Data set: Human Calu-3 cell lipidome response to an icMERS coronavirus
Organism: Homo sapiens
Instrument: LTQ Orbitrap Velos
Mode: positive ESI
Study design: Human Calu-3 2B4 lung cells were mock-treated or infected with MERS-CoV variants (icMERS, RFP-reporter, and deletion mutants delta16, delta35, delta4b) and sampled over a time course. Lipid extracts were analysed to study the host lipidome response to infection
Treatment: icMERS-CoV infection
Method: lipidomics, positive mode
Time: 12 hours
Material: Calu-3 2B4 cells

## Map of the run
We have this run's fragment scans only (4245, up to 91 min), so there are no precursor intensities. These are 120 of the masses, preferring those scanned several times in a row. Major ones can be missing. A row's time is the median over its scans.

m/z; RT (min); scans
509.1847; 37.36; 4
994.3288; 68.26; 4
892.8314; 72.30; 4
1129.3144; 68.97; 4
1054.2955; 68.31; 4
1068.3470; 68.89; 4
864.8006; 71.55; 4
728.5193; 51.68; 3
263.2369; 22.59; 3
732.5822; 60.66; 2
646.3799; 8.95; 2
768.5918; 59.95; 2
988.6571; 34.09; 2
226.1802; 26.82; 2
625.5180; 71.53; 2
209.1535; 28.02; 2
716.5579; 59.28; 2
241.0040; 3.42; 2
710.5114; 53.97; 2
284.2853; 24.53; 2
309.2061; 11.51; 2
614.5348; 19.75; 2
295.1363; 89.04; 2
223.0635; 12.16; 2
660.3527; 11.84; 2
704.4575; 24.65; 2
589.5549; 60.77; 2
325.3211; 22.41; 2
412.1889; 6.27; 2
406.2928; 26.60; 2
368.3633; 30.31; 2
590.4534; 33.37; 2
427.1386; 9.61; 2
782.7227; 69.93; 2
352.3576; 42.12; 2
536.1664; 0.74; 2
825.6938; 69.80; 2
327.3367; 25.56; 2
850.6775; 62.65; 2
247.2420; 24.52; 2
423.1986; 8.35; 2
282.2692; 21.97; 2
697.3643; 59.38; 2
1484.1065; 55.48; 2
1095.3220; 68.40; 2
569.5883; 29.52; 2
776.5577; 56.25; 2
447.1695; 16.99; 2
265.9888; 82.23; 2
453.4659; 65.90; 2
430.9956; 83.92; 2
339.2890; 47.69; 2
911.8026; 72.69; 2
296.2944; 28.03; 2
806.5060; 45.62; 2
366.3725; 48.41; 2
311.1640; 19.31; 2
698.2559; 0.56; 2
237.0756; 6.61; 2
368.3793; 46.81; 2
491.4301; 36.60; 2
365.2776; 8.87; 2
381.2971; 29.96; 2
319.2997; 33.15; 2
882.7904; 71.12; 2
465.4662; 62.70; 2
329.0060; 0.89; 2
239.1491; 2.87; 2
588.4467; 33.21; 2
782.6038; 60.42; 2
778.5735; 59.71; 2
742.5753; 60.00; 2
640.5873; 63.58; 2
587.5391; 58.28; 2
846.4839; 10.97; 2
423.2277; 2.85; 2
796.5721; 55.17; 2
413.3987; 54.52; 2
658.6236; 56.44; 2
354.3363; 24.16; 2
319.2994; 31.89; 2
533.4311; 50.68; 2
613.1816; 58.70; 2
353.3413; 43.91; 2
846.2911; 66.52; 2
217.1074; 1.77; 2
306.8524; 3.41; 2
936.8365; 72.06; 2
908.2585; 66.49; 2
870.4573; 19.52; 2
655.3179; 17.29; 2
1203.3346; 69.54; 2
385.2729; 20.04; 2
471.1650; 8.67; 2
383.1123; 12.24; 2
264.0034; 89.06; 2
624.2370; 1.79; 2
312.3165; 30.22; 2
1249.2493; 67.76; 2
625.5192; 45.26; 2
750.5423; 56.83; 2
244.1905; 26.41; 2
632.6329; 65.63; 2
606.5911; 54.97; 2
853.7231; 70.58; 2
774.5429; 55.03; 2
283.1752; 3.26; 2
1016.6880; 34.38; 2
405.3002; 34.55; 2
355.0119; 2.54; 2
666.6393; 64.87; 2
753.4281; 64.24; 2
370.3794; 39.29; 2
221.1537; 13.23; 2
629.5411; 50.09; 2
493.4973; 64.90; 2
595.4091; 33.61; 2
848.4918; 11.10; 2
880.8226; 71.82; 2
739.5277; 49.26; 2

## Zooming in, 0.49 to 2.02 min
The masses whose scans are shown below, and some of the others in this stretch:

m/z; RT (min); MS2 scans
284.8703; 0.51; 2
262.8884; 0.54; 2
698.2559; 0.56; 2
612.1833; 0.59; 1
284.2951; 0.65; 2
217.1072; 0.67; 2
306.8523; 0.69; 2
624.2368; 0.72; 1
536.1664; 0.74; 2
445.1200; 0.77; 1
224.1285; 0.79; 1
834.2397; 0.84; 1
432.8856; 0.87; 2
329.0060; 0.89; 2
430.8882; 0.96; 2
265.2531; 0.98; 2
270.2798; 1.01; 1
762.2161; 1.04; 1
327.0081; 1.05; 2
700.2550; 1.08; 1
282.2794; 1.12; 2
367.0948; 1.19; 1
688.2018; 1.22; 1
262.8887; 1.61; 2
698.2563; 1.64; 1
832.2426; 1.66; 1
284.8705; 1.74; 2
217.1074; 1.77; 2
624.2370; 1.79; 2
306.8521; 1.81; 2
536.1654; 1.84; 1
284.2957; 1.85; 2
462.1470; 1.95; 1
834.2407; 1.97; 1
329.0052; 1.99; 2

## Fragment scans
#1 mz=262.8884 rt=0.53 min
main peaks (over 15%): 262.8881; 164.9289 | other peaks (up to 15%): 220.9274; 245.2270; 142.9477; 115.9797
Likely inorganic or metal-containing ion. Confidence 0.65.

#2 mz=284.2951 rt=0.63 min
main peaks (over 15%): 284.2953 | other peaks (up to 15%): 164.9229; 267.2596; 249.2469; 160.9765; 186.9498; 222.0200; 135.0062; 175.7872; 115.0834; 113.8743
Best ion formula, uncertain: C18H38NO+.

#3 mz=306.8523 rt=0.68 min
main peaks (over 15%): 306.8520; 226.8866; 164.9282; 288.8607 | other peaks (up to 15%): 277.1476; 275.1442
Likely inorganic or metal-containing ion. This scan alone may not settle the call. Confidence 0.78.

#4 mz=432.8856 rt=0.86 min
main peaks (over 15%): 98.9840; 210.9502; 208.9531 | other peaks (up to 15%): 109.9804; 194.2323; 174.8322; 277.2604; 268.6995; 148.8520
Likely inorganic or metal-containing ion. Confidence 0.80.

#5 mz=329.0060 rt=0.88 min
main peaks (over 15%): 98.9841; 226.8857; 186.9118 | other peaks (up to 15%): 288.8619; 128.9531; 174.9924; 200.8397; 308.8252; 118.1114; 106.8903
Likely inorganic or metal-containing ion. Confidence 0.80.

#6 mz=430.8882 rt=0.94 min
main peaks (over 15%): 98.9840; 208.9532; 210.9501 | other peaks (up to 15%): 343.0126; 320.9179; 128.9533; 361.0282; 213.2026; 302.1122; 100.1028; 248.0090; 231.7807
Likely inorganic or metal-containing ion. Confidence 0.80.

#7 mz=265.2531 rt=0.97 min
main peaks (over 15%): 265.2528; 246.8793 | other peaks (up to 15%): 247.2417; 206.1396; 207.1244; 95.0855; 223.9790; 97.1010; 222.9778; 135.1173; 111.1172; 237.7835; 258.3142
The ion is C18H33O+.

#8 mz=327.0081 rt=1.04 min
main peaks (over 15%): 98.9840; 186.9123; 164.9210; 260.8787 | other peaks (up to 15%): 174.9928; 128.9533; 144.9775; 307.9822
Best ion formula, uncertain: C9H19Cl3O4P+. Confidence 0.57. Class: Organic phosphoric acids and derivatives.
Possible structures for C9H18Cl3O4P [M+H]+ (probability):
  Tris(1-chloro-2-propyl)phosphate, CC(CCl)OP(=O)(OC(C)CCl)OC(C)CCl 0.20
  other 0.80

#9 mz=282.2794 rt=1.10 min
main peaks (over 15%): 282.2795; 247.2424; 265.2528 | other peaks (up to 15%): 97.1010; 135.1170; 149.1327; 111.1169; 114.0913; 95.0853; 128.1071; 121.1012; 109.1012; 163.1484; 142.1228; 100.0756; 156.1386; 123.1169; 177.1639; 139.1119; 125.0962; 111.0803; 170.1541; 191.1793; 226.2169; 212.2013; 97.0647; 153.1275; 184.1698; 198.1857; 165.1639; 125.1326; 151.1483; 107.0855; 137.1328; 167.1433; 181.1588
FA 18:1 amide, C18H35NO, [M+H]+ (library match). (fatty acid amide).
Assigned peaks:
  95.0853 C7H11+ loss of C11H25NO
  97.0647 C6H9O+ loss of C12H27N
  97.1010 C7H13+ loss of C11H23NO
  100.0756 C5H10NO+ loss of C13H26
  107.0855 C8H11+
  109.1012 C8H13+ loss of C10H23NO
  111.0803 C7H11O+ loss of C11H25N
  111.1169 C8H15+ loss of C10H21NO
  114.0913 C6H12NO+ loss of C12H24
  121.1012 C9H13+
  123.1169 C9H15+ loss of C9H21NO
  125.0962 C8H13O+ loss of C10H23N
  125.1326 C9H17+ loss of C9H19NO
  128.1071 C7H14NO+ loss of C11H22
  135.1170 C10H15+
  137.1328 C10H17+ loss of C8H19NO
  139.1119 C9H15O+ loss of C9H21N
  142.1228 C8H16NO+ loss of C10H20
  149.1327 C11H17+
  151.1483 C11H19+ loss of C7H17NO
  153.1275 C10H17O+ loss of C8H19N
  156.1386 C9H18NO+ loss of C9H18
  165.1639 C12H21+ loss of C6H15NO
  167.1433 C11H19O+ loss of C7H17N
  170.1541 C10H20NO+ loss of C8H16
  181.1588 C12H21O+ loss of C6H15N
  184.1698 C11H22NO+ loss of C7H14
  198.1857 C12H24NO+ loss of C6H12
  212.2013 C13H26NO+ loss of C5H10
  226.2169 C14H28NO+ loss of C4H8
  247.2424 C18H31+ loss of H2O + NH3
  265.2528 C18H33O+ loss of NH3
  282.2795 C18H36NO+ (precursor)

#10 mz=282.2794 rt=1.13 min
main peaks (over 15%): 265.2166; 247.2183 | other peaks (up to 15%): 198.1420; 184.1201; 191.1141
The ion is C18H36NO+. This scan alone may not settle the call. Much of the strong signal is not assigned to this ion.

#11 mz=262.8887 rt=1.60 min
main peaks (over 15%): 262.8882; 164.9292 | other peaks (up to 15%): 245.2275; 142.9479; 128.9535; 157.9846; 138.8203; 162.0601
Likely inorganic or metal-containing ion. Confidence 0.80.

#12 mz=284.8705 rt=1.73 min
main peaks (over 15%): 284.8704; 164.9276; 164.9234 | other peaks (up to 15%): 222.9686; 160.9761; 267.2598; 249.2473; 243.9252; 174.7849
Likely inorganic or metal-containing ion. Confidence 0.80.

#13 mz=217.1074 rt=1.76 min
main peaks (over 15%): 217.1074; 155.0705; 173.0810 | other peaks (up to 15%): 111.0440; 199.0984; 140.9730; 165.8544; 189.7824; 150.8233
Tentatively Lactone G (AA-DEG), O=C1CCCCC(=O)OCCOCCO1 (C10H16O5, [M+H]+). This scan alone may not settle the call. Confidence 0.55.
Possible structures (probability):
  Lactone G (AA-DEG), O=C1CCCCC(=O)OCCOCCO1 as [M+H]+ 0.55
  bis(2-hydroxyethyl) hexanedioate, O=C(CCCCC(=O)OCCO)OCCO as [M+H-H2O]+ 0.05
  other 0.40
Assigned peaks:
  111.0440 C6H7O2+ loss of C4H10O3
  155.0705 C8H11O3+ loss of C2H6O2
  173.0810 C8H13O4+ loss of C2H4O
  217.1074 C10H17O5+ (precursor)

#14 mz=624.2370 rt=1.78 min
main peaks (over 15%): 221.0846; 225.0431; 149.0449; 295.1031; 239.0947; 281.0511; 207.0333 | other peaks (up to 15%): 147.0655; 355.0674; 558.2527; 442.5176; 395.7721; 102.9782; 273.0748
Likely siloxane background ion. Confidence 0.95.

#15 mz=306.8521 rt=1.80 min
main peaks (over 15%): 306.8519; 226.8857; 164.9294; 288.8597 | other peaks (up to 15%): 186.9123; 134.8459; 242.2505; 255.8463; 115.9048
Likely inorganic or metal-containing ion. This scan alone may not settle the call. Confidence 0.78.

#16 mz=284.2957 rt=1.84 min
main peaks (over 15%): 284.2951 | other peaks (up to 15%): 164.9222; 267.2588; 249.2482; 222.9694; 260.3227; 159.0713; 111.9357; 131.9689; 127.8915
Best ion formula, uncertain: C18H38NO+.

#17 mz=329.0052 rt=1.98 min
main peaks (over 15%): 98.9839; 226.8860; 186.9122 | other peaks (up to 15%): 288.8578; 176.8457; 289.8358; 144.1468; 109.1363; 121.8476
Likely inorganic or metal-containing ion. Confidence 0.80.

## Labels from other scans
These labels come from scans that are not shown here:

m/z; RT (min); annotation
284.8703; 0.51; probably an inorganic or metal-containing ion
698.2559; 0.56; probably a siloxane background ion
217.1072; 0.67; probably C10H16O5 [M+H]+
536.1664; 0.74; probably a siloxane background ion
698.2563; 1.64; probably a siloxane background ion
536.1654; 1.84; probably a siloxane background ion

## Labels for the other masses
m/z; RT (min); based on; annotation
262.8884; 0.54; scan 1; probably an inorganic or metal-containing ion
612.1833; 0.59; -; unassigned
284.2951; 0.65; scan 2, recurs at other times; tentatively C18H38NO+ (perhaps background, or a peak's tail)
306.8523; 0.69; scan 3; probably an inorganic or metal-containing ion
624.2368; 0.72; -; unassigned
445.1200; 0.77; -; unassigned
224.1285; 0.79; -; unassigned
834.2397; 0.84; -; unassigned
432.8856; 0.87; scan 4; probably an inorganic or metal-containing ion
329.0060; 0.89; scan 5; probably an inorganic or metal-containing ion
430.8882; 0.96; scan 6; probably an inorganic or metal-containing ion
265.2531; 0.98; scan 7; probably C18H33O+
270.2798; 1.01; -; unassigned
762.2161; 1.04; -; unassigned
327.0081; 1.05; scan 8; tentatively C9H19Cl3O4P+
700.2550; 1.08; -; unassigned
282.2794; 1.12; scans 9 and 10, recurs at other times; putatively FA 18:1 amide, C18H35NO [M+H]+, usually a lab contaminant (perhaps background, or a peak's tail)
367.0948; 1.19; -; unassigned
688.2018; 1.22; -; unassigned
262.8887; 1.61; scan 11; probably an inorganic or metal-containing ion
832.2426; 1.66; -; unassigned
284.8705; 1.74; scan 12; probably an inorganic or metal-containing ion
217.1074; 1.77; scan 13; tentatively Lactone G (AA-DEG), C10H16O5 [M+H]+, usually a lab contaminant
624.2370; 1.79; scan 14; probably a siloxane background ion
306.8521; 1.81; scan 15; probably an inorganic or metal-containing ion
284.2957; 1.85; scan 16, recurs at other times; tentatively C18H38NO+ (perhaps background, or a peak's tail)
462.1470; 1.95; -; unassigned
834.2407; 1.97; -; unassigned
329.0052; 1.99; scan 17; probably an inorganic or metal-containing ion